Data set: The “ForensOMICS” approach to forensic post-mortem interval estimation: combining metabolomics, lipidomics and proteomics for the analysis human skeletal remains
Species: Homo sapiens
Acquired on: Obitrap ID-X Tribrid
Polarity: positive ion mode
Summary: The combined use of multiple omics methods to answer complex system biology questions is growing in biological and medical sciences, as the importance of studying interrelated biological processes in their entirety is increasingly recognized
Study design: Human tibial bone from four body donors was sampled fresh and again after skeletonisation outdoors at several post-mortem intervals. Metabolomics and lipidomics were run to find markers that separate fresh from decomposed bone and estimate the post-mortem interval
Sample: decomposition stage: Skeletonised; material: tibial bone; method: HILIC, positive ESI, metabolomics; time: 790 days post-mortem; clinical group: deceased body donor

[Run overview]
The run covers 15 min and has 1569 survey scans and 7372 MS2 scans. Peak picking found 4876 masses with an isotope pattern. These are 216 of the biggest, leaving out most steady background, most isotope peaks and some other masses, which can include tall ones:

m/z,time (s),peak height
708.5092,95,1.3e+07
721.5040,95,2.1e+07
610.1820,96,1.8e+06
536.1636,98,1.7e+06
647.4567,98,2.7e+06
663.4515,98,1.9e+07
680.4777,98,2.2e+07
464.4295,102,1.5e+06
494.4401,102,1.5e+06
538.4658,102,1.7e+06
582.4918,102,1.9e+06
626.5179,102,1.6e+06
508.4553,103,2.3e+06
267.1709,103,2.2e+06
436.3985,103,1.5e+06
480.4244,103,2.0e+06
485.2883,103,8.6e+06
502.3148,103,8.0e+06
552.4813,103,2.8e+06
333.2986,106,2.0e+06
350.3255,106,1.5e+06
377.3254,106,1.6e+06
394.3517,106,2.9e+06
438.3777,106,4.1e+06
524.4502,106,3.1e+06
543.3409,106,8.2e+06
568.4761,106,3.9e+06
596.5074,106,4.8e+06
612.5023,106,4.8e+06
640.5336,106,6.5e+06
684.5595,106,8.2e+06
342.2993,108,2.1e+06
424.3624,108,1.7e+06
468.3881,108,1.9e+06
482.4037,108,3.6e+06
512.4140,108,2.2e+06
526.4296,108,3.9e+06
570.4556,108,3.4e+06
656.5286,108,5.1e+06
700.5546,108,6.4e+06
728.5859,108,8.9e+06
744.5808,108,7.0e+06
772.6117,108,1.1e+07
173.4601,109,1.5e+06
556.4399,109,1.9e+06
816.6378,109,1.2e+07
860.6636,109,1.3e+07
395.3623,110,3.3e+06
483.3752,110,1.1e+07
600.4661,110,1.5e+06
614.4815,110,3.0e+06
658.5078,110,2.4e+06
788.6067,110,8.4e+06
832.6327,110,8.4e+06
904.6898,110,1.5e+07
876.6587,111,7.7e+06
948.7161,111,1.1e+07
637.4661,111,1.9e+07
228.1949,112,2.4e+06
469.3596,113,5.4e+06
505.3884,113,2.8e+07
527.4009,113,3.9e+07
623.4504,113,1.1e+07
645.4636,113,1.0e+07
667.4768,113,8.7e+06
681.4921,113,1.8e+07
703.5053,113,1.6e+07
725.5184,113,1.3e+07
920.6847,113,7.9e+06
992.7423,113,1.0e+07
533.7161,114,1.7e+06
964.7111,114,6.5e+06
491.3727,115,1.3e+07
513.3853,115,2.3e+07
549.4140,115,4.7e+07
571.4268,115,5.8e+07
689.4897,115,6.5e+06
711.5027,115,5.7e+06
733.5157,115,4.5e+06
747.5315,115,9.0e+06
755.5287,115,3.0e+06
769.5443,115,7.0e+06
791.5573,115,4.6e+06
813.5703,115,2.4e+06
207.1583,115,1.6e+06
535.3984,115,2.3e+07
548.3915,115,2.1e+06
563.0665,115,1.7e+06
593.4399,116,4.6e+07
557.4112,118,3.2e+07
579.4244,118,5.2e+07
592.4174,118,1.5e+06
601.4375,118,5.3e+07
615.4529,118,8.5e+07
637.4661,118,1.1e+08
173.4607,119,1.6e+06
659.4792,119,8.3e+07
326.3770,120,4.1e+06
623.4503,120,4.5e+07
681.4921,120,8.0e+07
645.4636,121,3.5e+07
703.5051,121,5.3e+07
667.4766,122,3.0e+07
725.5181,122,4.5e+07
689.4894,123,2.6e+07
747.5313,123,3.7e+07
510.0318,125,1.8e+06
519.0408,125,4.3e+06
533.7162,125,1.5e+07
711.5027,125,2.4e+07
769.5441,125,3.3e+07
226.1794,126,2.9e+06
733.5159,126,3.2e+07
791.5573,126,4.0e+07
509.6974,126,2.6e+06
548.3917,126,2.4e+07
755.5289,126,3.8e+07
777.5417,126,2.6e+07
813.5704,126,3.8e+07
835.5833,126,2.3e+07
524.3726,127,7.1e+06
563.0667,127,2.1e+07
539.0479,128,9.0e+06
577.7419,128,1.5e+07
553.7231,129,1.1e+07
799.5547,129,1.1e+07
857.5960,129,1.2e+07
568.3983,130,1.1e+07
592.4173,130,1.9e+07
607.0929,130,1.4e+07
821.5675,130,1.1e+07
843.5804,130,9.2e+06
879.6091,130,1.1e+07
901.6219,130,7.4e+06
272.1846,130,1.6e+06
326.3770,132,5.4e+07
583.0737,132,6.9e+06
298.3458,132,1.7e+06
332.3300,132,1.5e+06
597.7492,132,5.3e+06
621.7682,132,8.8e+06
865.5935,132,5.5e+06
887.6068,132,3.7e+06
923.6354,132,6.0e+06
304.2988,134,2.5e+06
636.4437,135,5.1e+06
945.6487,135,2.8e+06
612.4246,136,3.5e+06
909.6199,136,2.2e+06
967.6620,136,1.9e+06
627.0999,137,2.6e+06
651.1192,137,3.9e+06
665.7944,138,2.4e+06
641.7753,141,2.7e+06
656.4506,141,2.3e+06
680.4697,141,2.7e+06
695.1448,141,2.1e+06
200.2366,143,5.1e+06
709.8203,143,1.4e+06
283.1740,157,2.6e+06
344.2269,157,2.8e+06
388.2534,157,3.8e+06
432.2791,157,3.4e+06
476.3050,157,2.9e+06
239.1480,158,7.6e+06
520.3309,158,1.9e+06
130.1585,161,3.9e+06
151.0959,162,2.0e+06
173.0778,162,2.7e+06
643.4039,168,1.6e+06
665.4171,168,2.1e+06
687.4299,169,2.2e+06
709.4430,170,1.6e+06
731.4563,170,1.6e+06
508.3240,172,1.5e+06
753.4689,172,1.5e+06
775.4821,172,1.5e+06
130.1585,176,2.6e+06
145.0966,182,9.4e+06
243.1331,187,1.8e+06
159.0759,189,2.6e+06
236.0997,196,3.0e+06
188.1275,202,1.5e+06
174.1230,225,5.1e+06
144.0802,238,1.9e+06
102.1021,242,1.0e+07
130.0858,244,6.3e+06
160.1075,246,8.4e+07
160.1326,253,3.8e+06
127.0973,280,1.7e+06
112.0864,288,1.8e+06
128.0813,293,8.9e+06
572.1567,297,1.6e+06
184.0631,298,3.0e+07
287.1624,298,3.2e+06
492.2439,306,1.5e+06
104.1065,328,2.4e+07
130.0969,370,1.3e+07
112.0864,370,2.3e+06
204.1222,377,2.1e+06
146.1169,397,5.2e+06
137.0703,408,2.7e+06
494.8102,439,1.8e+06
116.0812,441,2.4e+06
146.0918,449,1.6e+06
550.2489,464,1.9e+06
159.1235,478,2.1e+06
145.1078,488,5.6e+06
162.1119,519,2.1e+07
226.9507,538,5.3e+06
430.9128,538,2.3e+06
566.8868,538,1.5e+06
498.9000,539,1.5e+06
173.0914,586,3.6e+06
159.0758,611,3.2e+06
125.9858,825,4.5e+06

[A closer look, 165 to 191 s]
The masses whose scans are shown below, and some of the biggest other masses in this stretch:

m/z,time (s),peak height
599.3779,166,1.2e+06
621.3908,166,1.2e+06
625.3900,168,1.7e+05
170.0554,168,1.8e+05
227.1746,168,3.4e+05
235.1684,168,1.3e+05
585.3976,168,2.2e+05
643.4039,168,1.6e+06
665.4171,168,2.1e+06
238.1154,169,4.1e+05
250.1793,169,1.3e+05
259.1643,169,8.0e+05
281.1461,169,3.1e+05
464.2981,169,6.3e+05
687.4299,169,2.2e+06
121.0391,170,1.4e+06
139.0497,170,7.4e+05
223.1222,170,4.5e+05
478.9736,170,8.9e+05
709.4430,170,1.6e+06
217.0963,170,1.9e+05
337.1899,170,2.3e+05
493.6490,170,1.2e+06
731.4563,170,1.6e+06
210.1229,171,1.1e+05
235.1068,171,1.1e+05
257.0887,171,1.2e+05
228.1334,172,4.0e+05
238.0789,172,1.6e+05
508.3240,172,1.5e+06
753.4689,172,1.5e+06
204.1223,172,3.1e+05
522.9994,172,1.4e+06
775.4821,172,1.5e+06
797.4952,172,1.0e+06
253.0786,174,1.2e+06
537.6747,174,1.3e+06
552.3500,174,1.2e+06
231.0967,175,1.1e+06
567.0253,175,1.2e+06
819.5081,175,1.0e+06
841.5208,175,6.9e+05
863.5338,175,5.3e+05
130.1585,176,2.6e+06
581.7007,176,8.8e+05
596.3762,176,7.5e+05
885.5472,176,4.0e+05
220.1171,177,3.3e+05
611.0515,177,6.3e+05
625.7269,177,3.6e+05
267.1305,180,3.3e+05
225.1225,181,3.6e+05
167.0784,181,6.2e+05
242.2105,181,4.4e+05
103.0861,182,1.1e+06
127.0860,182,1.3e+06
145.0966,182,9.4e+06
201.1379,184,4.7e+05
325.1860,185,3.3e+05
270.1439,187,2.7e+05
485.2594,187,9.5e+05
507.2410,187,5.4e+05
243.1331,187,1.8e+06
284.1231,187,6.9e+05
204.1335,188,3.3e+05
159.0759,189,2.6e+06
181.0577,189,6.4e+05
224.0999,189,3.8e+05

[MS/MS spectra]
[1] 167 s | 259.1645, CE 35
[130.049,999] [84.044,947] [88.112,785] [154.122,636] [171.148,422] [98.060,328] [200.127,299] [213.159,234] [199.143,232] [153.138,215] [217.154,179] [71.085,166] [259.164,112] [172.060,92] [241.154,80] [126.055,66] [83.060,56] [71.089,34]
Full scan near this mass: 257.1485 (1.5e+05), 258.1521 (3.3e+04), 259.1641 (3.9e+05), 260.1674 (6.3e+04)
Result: C12H23N2O4+; most likely C12H22N2O4 as [M+H]+. No structure assigned. Confidence 0.99. Likely class: Carboxylic acids and derivatives.
Chance of each structure for C12H22N2O4 [M+H]+:
- CCCCCNC(=O)CCC(NC(C)=O)C(=O)O (in silico) 9%
- CC(=O)NC(CCC(=O)NCCC(C)C)C(=O)O (in silico) 4%
- other 87%
Peak assignments:
- 259.164 = C12H23N2O4+ precursor
- 241.154 = C12H21N2O3+ (loss of H2O)
- 217.154 = C10H21N2O3+ (loss of C2H2O)
- 213.159 = C11H21N2O2+ (loss of CH2O2)
- 200.127 = C10H18NO3+ (loss of C2H5NO)
- 199.143 = C10H19N2O2+ (loss of C2H4O2)
- 172.060 = C7H10NO4+ (loss of C5H13N)
- 171.148 = C9H19N2O+ (loss of C3H4O3)
- 154.122 = C9H16NO+ (loss of C3H7NO3)
- 153.138 = C9H17N2+ (loss of C3H6O4)
- 130.049 = C5H8NO3+ (loss of C7H15NO)
- 126.055 = C6H8NO2+ (loss of C6H15NO2)
- 98.060 = C5H8NO+ (loss of C7H15NO3)
- 88.112 = C5H14N+ (loss of C7H9NO4)
- 84.044 = C4H6NO+ (loss of C8H17NO3)
- 83.060 = C4H7N2+ (loss of C8H16O4)
- 71.085 = C5H11+ (loss of C7H12N2O4)

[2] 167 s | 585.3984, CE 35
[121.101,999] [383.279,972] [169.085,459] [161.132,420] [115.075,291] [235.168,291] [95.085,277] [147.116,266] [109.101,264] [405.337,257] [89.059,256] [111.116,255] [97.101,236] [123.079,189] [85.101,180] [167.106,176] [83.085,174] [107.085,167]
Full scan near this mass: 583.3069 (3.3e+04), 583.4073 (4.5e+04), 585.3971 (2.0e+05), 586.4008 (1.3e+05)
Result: Formula candidates: C33H53N4O5+, score 0.42.

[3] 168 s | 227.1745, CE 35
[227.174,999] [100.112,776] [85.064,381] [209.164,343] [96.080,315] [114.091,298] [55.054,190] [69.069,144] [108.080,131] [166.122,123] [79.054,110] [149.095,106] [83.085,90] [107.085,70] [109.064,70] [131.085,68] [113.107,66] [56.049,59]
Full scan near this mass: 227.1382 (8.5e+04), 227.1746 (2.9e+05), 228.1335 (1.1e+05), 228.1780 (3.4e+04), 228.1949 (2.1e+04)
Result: The ion is C12H23N2O2+. Confidence 0.98.
Peak assignments:
- 227.174 = C12H23N2O2+ precursor
- 209.164 = C12H21N2O+ (loss of H2O)
- 166.122 = C10H16NO+ (loss of C2H7NO)
- 149.095 = C10H13O+
- 131.085 = C10H11+
- 114.091 = C6H12NO+ (loss of C6H11NO)
- 113.107 = C6H13N2+ (loss of C6H10O2)
- 109.064 = C7H9O+ (loss of C5H14N2O)
- 108.080 = C7H10N+ (loss of C5H13NO2)
- 107.085 = C8H11+ (loss of C4H12N2O2)
- 100.112 = C6H14N+ (loss of C6H9NO2)
- 96.080 = C6H10N+ (loss of C6H13NO2)
- 85.064 = C5H9O+ (loss of C7H14N2O)
- 83.085 = C6H11+ (loss of C6H12N2O2)
- 79.054 = C6H7+ (loss of C6H16N2O2)
- 69.069 = C5H9+ (loss of C7H14N2O2)
- 56.049 = C3H6N+ (loss of C9H17NO2)
- 55.054 = C4H7+ (loss of C8H16N2O2)

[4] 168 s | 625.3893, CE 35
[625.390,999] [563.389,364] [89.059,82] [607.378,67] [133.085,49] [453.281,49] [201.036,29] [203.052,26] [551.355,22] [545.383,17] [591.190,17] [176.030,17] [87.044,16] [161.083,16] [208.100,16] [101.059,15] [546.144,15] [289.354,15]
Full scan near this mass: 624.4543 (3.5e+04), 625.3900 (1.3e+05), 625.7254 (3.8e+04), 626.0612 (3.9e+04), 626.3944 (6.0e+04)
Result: C32H58NaO10+; most likely C32H58O10 as [M+Na]+. No structure assigned. Confidence 0.94.
Chance of each structure for C32H58O10 [M+Na]+:
- Bionectriol B, CCC(C)CC(C)CC(C)C(OC1OC(CO)C(O)C(O)C1O)C(C)C=C(C)C(O)C(C)C=C(C)C(O)C(C)C(=O)O 22%
- other 78%
Peak assignments:
- 625.390 = C32H58NaO10+ precursor
- 607.378 = C32H56NaO9+ (loss of H2O)
- 563.389 = C31H56NaO7+ (loss of CH2O3)
- 551.355 = C31H51O8+
- 203.052 = C6H12NaO6+
- 201.036 = C6H10NaO6+
- 133.085 = C6H13O3+
- 101.059 = C5H9O2+
- 89.059 = C4H9O2+
- 87.044 = C4H7O2+

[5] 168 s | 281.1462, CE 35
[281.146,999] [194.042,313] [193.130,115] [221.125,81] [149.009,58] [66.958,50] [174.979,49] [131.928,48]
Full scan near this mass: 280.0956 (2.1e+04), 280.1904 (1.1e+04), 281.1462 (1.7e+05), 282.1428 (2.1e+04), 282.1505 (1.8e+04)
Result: Appears at about the same time as scan 1, and the two masses fit one molecule, C12H22N2O4, as [M+H]+ there and [M+Na]+ here. So this ion is probably C12H22N2NaO4+.
Peak assignments:
- 281.146 = C12H22N2NaO4+ precursor
- 221.125 = C10H18N2NaO2+ (loss of C2H4O2)
- 194.042 = C7H9NNaO4+ (loss of C5H13N)
- 193.130 = C9H18N2NaO+ (loss of C3H4O3)

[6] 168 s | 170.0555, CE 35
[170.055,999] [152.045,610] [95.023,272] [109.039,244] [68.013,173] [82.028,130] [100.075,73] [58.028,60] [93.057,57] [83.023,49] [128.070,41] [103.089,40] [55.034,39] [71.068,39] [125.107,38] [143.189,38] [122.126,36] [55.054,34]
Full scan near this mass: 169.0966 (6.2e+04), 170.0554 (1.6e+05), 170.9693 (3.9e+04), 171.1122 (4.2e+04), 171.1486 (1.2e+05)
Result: C6H8N3O3+; most likely C6H7N3O3 as [M+H]+. No structure assigned. Confidence 0.97. Likely class: Diazines.
Peak assignments:
- 170.055 = C6H8N3O3+ precursor
- 152.045 = C6H6N3O2+ (loss of H2O)
- 109.039 = C5H5N2O+ (loss of CH3NO2)
- 95.023 = C4H3N2O+ (loss of C2H5NO2)
- 83.023 = C3H3N2O+ (loss of C3H5NO2)
- 82.028 = C4H4NO+ (loss of C2H4N2O2)
- 68.013 = C3H2NO+ (loss of C3H6N2O2)
- 58.028 = C2H4NO+ (loss of C4H4N2O2)
- 55.054 = C4H7+ (loss of C2HN3O3)

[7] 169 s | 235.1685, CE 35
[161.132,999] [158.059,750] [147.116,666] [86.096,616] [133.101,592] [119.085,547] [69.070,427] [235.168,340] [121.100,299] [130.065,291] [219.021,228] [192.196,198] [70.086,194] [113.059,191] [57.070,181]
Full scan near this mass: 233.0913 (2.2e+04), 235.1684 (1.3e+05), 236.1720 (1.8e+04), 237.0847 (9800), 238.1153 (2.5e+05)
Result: Not annotated.

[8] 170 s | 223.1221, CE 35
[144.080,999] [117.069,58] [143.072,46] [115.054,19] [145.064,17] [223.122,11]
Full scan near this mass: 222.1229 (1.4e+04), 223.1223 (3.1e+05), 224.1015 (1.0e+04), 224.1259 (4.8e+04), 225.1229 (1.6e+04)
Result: C15H15N2+; most likely C15H15N2 as [M]+. No structure assigned. Confidence 0.92. Likely class: Indoles and derivatives.
Chance of each structure for C15H15N2 [M]+:
- 3-(2-pyridin-1-ium-1-ylethyl)-1H-indole, c1cc[n+](CCc2c[nH]c3ccccc23)cc1 48%
- other 52%
Peak assignments:
- 223.122 = C15H15N2+ precursor
- 144.080 = C10H10N+ (loss of C5H5N)
- 117.069 = C9H9+ (loss of C6H6N2)

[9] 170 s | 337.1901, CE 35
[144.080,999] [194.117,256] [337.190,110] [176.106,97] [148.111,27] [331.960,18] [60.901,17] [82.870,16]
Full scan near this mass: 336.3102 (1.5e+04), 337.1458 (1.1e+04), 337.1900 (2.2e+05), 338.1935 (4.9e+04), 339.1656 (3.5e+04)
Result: The ion is C21H25N2O2+. Confidence 0.97.
Peak assignments:
- 337.190 = C21H25N2O2+ precursor
- 194.117 = C11H16NO2+ (loss of C10H9N)
- 176.106 = C11H14NO+ (loss of C10H11NO)
- 144.080 = C10H10N+ (loss of C11H15NO2)

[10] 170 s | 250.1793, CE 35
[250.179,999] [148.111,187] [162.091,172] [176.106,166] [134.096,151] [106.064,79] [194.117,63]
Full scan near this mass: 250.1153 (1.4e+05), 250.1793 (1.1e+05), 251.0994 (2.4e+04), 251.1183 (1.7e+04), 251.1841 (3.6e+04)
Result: The ion is C15H24NO2+. Confidence 0.98.
Peak assignments:
- 250.179 = C15H24NO2+ precursor
- 194.117 = C11H16NO2+ (loss of C4H8)
- 176.106 = C11H14NO+ (loss of C4H10O)
- 162.091 = C10H12NO+ (loss of C5H12O)
- 148.111 = C10H14N+ (loss of C5H10O2)
- 134.096 = C9H12N+ (loss of C6H12O2)
- 106.064 = C7H8N+ (loss of C8H16O2)

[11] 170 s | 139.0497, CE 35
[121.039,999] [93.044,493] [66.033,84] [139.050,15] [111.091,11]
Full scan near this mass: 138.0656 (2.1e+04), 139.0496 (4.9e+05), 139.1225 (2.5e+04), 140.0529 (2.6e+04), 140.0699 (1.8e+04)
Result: C6H7N2O2+; most likely C6H6N2O2 as [M+H]+. No structure assigned. Confidence 1.00.
Chance of each structure for C6H6N2O2 [M+H]+:
- Urocanic acid, O=C(O)C=Cc1cnc[nH]1 24%
- 2-aminonicotinic acid, Nc1ncccc1C(=O)O 9%
- other 67%
Peak assignments:
- 139.050 = C6H7N2O2+ precursor
- 121.039 = C6H5N2O+ (loss of H2O)
- 93.044 = C5H5N2+ (loss of CH2O2)
- 66.033 = C4H4N+ (loss of C2H3NO2)

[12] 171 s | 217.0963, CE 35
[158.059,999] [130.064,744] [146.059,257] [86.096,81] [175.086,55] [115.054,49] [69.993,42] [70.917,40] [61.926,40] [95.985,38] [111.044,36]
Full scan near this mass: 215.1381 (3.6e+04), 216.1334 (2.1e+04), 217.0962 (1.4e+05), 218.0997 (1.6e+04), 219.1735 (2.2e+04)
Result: The ion is C12H13N2O2+. Confidence 1.00.
Chance of each structure:
- N-[2-(2-oxoindol-3-yl)ethyl]acetamide, CC(=O)NCCC1=c2ccccc2=NC1=O as [M+H]+ 9%
- N-acetyl-2-(1H-indol-3-yl)acetamide, CC(=O)NC(=O)Cc1c[nH]c2ccccc12 as [M+H]+ 6%
- CC(=O)N(C=O)Cc1c[nH]c2ccccc12 as [M+H]+ (in silico) 6%
- N-(1H-indol-3-ylmethyl)-2-oxopropanamide, CC(=O)C(=O)NCc1c[nH]c2ccccc12 as [M+H]+ 5%
- Bacilsubteramide A, CC(=O)NCCC1(O)C(=O)Nc2ccccc21 as [M+H-H2O]+ 4%
- other 70%
Peak assignments:
- 175.086 = C10H11N2O+ (loss of C2H2O)
- 158.059 = C10H8NO+ (loss of C2H5NO)
- 146.059 = C9H8NO+ (loss of C3H5NO)
- 130.064 = C9H8N+ (loss of C3H5NO2)
- 115.054 = C9H7+ (loss of C3H6N2O2)

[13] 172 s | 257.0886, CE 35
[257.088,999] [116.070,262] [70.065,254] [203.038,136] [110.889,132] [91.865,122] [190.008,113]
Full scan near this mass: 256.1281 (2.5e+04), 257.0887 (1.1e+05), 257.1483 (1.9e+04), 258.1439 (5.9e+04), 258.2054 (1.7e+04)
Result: [M+Na]+ of C12H14N2O3; best candidate, uncertain: Bacilsubteramide A, CC(=O)NCCC1(O)C(=O)Nc2ccccc21. Another ion of the same compound would help confirm this. Confidence 0.62.
Peak assignments:
- 257.088 = C12H14N2NaO3+ precursor
- 116.070 = C5H10NO2+ (loss of C7H4NNaO)
- 70.065 = C4H8N+ (loss of C8H6NNaO3)

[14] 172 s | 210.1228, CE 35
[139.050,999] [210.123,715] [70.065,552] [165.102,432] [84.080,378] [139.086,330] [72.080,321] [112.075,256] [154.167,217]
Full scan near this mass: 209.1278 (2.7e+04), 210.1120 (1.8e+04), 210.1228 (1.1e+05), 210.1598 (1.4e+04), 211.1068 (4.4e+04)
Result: The ion is C10H16N3O2+. Confidence 0.96.
Peak assignments:
- 210.123 = C10H16N3O2+ precursor
- 165.102 = C9H13N2O+ (loss of CH3NO)
- 139.086 = C7H11N2O+ (loss of C3H5NO)
- 139.050 = C6H7N2O2+ (loss of C4H9N)
- 112.075 = C6H10NO+ (loss of C4H6N2O)
- 84.080 = C5H10N+ (loss of C5H6N2O2)
- 72.080 = C4H10N+ (loss of C6H6N2O2)
- 70.065 = C4H8N+ (loss of C6H8N2O2)

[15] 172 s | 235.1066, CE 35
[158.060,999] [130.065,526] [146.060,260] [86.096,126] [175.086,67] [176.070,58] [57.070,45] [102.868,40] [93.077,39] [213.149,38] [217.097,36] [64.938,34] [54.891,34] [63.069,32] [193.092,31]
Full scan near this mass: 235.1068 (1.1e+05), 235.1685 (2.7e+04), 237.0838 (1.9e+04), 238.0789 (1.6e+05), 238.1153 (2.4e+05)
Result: Elutes with scan 13, and the two masses fit one molecule, C12H14N2O3, as [M+Na]+ there and [M+H]+ here. [M+H]+ of C12H14N2O3; best candidate, uncertain: Bacilsubteramide A, CC(=O)NCCC1(O)C(=O)Nc2ccccc21. Confidence 0.65. Likely class: Indoles and derivatives.
Chance of each structure for C12H14N2O3 [M+H]+:
- Bacilsubteramide A, CC(=O)NCCC1(O)C(=O)Nc2ccccc21 65%
- other 35%
Peak assignments:
- 176.070 = C10H10NO2+ (loss of C2H5NO)
- 175.086 = C10H11N2O+ (loss of C2H4O2)
- 158.060 = C10H8NO+ (loss of C2H7NO2)
- 146.060 = C9H8NO+ (loss of C3H7NO2)
- 130.065 = C9H8N+ (loss of C3H7NO3)
- 57.070 = C4H9+ (loss of C8H6N2O3)

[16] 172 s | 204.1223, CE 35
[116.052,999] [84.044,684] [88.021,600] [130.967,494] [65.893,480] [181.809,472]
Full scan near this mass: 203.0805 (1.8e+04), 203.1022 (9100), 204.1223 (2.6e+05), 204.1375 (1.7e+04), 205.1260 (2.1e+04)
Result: Tentative composition C9H18NO4+. Much of the strong signal is not assigned to this ion.

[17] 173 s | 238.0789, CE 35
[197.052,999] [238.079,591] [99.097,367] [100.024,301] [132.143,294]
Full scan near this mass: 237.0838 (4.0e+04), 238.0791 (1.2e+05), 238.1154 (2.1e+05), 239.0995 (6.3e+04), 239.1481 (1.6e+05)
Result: The ion is C8H13N3NaO4+. Another ion of the same compound would help confirm this. Confidence 0.93.
Peak assignments:
- 238.079 = C8H13N3NaO4+ precursor
- 197.052 = C6H10N2NaO4+ (loss of C2H3N)

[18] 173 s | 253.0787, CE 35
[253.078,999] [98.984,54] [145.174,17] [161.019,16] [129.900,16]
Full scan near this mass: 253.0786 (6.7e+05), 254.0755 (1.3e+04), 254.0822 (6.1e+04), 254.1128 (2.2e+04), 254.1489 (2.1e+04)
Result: C9H14N2NaO5+; most likely C9H14N2O5 as [M+Na]+. No structure assigned. Confidence 0.91. Likely class: Carboxylic acids and derivatives. Another ion of the same compound would help confirm this.
Peak assignments:
- 253.078 = C9H14N2NaO5+ precursor
- 161.019 = C7H6NaO3+ (loss of C2H8N2O2)

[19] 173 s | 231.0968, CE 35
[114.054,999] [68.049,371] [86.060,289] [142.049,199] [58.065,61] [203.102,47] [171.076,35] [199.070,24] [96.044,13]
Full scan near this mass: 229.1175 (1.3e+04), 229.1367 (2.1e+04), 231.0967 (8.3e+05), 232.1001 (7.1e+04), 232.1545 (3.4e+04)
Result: Appears at about the same time as scan 18, and the two masses fit one molecule, C9H14N2O5, as [M+Na]+ there and [M+H]+ here. So this ion is probably C9H15N2O5+.
Peak assignments:
- 203.102 = C8H15N2O4+ (loss of CO)
- 142.049 = C6H8NO3+ (loss of C3H7NO2)
- 114.054 = C5H8NO2+ (loss of C4H7NO3)
- 86.060 = C4H8NO+ (loss of C5H7NO4)
- 68.049 = C4H6N+ (loss of C5H9NO5)
- 58.065 = C3H8N+ (loss of C6H7NO5)

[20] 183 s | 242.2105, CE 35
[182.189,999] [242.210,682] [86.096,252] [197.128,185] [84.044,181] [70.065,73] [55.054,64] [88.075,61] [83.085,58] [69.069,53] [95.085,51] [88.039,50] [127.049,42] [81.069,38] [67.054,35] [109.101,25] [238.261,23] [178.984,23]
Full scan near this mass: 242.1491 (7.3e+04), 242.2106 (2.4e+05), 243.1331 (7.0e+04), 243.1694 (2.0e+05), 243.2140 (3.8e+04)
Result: The ion is C14H28NO2+. Confidence 0.99.
Peak assignments:
- 242.210 = C14H28NO2+ precursor
- 182.189 = C12H24N+ (loss of C2H4O2)
- 95.085 = C7H11+ (loss of C7H17NO2)
- 88.075 = C4H10NO+ (loss of C10H18O)
- 88.039 = C3H6NO2+ (loss of C11H22)
- 86.096 = C5H12N+ (loss of C9H16O2)
- 84.044 = C4H6NO+ (loss of C10H22O)
- 83.085 = C6H11+ (loss of C8H17NO2)
- 70.065 = C4H8N+ (loss of C10H20O2)
- 69.069 = C5H9+ (loss of C9H19NO2)
- 55.054 = C4H7+ (loss of C10H21NO2)

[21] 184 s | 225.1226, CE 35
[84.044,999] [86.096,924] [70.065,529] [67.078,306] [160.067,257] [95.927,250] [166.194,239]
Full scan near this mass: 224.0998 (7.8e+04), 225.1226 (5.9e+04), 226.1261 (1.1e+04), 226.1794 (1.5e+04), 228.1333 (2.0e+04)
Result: The ion is C11H17N2O3+. Confidence 0.93.
Chance of each structure for C11H18N2O4 [M+H-H2O]+:
- Pyroglutamylleucine, CC(C)CC(NC(=O)C1CCC(=O)N1)C(=O)O 20%
- PyroglutamylIsoleucine, CCC(C)C(NC(=O)C1CCC(=O)N1)C(=O)O 3%
- 3-(5-butan-2-yl-3,6-dioxopiperazin-2-yl)propanoic acid, CCC(C)C1NC(=O)C(CCC(=O)O)NC1=O 3%
- other 74%
Peak assignments:
- 86.096 = C5H12N+ (loss of C6H5NO3)
- 84.044 = C4H6NO+ (loss of C7H11NO2)
- 70.065 = C4H8N+ (loss of C7H9NO3)

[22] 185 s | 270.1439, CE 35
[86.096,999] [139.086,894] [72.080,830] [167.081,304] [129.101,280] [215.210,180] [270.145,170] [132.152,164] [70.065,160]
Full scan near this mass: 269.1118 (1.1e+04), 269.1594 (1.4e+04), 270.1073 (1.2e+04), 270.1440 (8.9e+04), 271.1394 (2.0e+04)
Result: Tentative composition C12H20N3O4+. Confidence 0.84.
Peak assignments:
- 270.145 = C12H20N3O4+ precursor
- 167.081 = C8H11N2O2+ (loss of C4H9NO2)
- 139.086 = C7H11N2O+ (loss of C5H9NO3)
- 129.101 = C6H13N2O+ (loss of C6H7NO3)
- 86.096 = C5H12N+ (loss of C7H8N2O4)
- 72.080 = C4H10N+ (loss of C8H10N2O4)
- 70.065 = C4H8N+

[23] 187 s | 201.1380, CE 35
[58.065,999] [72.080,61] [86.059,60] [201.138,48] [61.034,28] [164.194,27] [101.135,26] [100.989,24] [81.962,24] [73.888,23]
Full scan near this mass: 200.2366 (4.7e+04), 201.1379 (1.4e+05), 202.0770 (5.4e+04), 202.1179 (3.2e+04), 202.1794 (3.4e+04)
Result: The ion is C13H17N2+. Confidence 0.99.
Chance of each structure for C13H17N2 [M]+:
- 2,2-dimethyl-1,3,4,5-tetrahydropyrido[4,3-b]indol-2-ium, C[N+]1(C)CCc2[nH]c3ccccc3c2C1 13%
- other 87%
Peak assignments:
- 201.138 = C13H17N2+ precursor
- 72.080 = C4H10N+ (loss of C9H7N)
- 58.065 = C3H8N+ (loss of C10H9N)

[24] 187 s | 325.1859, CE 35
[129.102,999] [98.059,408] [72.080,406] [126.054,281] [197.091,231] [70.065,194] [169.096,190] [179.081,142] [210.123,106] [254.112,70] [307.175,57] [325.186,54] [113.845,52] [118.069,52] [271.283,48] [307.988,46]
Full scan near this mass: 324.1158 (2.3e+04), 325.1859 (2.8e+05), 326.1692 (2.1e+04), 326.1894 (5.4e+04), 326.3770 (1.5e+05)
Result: C15H25N4O4+; most likely C15H24N4O4 as [M+H]+. No structure assigned. Confidence 0.94. Likely class: Carboxylic acids and derivatives.
Chance of each structure for C15H24N4O4 [M+H]+:
- CC(NC(=O)C1CCCN1C=O)C(=O)NCC(=O)N1CCCC1 (in silico) 16%
- other 84%
Peak assignments:
- 325.186 = C15H25N4O4+ precursor
- 307.175 = C15H23N4O3+ (loss of H2O)
- 254.112 = C11H16N3O4+ (loss of C4H9N)
- 210.123 = C10H16N3O2+ (loss of C5H9NO2)
- 197.091 = C9H13N2O3+ (loss of C6H12N2O)
- 179.081 = C9H11N2O2+ (loss of C6H14N2O2)
- 169.096 = C8H13N2O2+ (loss of C7H12N2O2)
- 129.102 = C6H13N2O+ (loss of C9H12N2O3)
- 126.054 = C6H8NO2+ (loss of C9H17N3O2)
- 98.059 = C5H8NO+
- 72.080 = C4H10N+
- 70.065 = C4H8N+

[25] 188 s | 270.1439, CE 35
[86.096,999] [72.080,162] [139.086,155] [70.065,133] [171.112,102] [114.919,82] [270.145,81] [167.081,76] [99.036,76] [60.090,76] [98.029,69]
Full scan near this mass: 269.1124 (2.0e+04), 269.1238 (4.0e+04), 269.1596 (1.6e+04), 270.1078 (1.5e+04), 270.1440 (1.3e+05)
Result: Tentative composition C12H20N3O4+. Confidence 0.84.
Peak assignments:
- 270.145 = C12H20N3O4+ precursor
- 171.112 = C8H15N2O2+ (loss of C4H5NO2)
- 167.081 = C8H11N2O2+ (loss of C4H9NO2)
- 139.086 = C7H11N2O+ (loss of C5H9NO3)
- 86.096 = C5H12N+ (loss of C7H8N2O4)
- 72.080 = C4H10N+ (loss of C8H10N2O4)
- 70.065 = C4H8N+

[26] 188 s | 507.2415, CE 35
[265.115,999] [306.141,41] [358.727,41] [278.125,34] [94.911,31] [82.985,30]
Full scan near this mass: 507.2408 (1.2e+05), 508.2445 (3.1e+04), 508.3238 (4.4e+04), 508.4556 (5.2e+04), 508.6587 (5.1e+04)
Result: Tentative composition C22H36N4NaO8+. Confidence 0.73.
Peak assignments:
- 306.141 = C13H21N3NaO4+
- 265.115 = C11H18N2NaO4+

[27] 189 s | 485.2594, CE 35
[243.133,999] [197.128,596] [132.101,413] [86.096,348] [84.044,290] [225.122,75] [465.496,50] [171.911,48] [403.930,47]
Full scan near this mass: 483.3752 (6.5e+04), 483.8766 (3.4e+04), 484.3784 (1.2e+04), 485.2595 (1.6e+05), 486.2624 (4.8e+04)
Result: Tentative composition C22H37N4O8+. Confidence 0.90. Likely class: Carboxylic acids and derivatives.
Peak assignments:
- 243.133 = C11H19N2O4+
- 225.122 = C11H17N2O3+
- 197.128 = C10H17N2O2+
- 132.101 = C6H14NO2+
- 86.096 = C5H12N+
- 84.044 = C4H6NO+

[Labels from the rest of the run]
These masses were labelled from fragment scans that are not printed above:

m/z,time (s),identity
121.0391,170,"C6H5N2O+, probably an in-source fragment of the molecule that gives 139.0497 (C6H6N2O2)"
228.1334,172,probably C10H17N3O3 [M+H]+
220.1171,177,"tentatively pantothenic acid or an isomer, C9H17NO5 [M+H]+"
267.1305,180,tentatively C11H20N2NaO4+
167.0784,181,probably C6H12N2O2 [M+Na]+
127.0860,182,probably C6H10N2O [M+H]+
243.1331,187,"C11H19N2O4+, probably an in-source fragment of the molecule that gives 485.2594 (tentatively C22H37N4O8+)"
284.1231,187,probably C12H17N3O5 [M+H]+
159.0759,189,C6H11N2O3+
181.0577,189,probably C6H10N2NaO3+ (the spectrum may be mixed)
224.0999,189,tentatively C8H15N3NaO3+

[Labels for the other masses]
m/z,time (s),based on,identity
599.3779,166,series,"likely an ethoxylated polymer, one of a series 44.026 Da apart in neutral mass"
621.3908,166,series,"likely an ethoxylated polymer, one of a series 44.026 Da apart in neutral mass"
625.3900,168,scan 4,probably C32H58O10 [M+Na]+
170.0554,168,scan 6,probably C6H7N3O3 [M+H]+
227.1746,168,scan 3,C12H23N2O2+
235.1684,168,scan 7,no label
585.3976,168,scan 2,no label
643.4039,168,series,"likely an ethoxylated polymer, one of a series 44.026 Da apart in neutral mass"
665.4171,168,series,"likely an ethoxylated polymer, one of a series 44.026 Da apart in neutral mass"
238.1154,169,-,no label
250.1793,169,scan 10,C15H24NO2+
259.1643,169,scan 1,probably C12H22N2O4 [M+H]+
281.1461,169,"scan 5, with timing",probably [M+Na]+ of the molecule that gives 259.1643 (C12H22N2O4)
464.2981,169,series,"likely an ethoxylated polymer, one of a series 44.026 Da apart in neutral mass"
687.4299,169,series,"likely an ethoxylated polymer, one of a series 44.026 Da apart in neutral mass"
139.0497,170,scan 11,probably C6H6N2O2 [M+H]+
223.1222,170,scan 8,probably C15H15N2 [M]+
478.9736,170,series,"likely an ethoxylated polymer, one of a series 44.026 Da apart in neutral mass"
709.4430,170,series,"likely an ethoxylated polymer, one of a series 44.026 Da apart in neutral mass"
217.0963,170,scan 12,C12H13N2O2+
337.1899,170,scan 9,C21H25N2O2+
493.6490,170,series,"likely an ethoxylated polymer, one of a series 44.026 Da apart in neutral mass"
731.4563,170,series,"likely an ethoxylated polymer, one of a series 44.026 Da apart in neutral mass"
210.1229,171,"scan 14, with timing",probably [M+H-H2O]+ of the molecule that gives 228.1334 (C10H17N3O3)
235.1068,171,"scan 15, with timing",probably [M+H]+ of the molecule that gives 257.0887 (tentatively Bacilsubteramide A)
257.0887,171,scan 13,"tentatively Bacilsubteramide A, C12H14N2O3 [M+Na]+"
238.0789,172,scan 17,probably C8H13N3NaO4+
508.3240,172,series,"likely an ethoxylated polymer, one of a series 44.026 Da apart in neutral mass"
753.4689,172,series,"likely an ethoxylated polymer, one of a series 44.026 Da apart in neutral mass"
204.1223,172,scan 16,tentatively C9H18NO4+ (the spectrum may be mixed)
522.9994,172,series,"likely an ethoxylated polymer, one of a series 44.026 Da apart in neutral mass"
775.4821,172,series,"likely an ethoxylated polymer, one of a series 44.026 Da apart in neutral mass"
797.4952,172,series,"likely an ethoxylated polymer, one of a series 44.026 Da apart in neutral mass"
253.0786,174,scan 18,probably C9H14N2O5 [M+Na]+
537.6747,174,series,"likely an ethoxylated polymer, one of a series 44.026 Da apart in neutral mass"
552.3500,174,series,"likely an ethoxylated polymer, one of a series 44.026 Da apart in neutral mass"
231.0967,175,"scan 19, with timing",probably [M+H]+ of the molecule that gives 253.0786 (C9H14N2O5)
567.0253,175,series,"likely an ethoxylated polymer, one of a series 44.026 Da apart in neutral mass"
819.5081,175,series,"likely an ethoxylated polymer, one of a series 44.026 Da apart in neutral mass"
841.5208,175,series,"likely an ethoxylated polymer, one of a series 44.026 Da apart in neutral mass"
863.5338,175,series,"likely an ethoxylated polymer, one of a series 44.026 Da apart in neutral mass"
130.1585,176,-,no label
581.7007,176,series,"likely an ethoxylated polymer, one of a series 44.026 Da apart in neutral mass"
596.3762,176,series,"likely an ethoxylated polymer, one of a series 44.026 Da apart in neutral mass"
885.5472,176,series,"likely an ethoxylated polymer, one of a series 44.026 Da apart in neutral mass"
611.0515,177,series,"likely an ethoxylated polymer, one of a series 44.026 Da apart in neutral mass"
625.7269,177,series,"likely an ethoxylated polymer, one of a series 44.026 Da apart in neutral mass"
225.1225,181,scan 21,C11H17N2O3+
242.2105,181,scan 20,C14H28NO2+
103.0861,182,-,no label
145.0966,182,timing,probably [M+H]+ of the molecule that gives 167.0784 (C6H12N2O2)
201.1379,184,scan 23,C13H17N2+
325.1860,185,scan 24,probably C15H24N4O4 [M+H]+
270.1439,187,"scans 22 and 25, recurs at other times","tentatively C12H20N3O4+ (perhaps background, or a peak's tail)"
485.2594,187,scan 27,tentatively C22H37N4O8+
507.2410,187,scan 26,tentatively C22H36N4NaO8+
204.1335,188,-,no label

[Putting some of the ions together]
- At 169 s, 2 masses probably come from one molecule, C12H22N2O4: 259.1643 [M+H]+ and 281.1461 [M+Na]+.
- At 170 s, 2 masses probably come from one molecule, C6H6N2O2: 139.0497 [M+H]+ and 121.0391 fragment.
- At 171 s, 2 masses probably come from one molecule, tentatively Bacilsubteramide A (C12H14N2O3): 257.0887 [M+Na]+ and 235.1068 [M+H]+.
- At 172 s, 2 masses probably come from one molecule, C10H17N3O3: 228.1334 [M+H]+ and 210.1229 [M+H-H2O]+.
- At 174 s, 2 masses probably come from one molecule, C9H14N2O5: 253.0786 [M+Na]+ and 231.0967 [M+H]+.
- At 181 s, 2 masses probably come from one molecule, C6H12N2O2: 167.0784 [M+Na]+ and 145.0966 [M+H]+.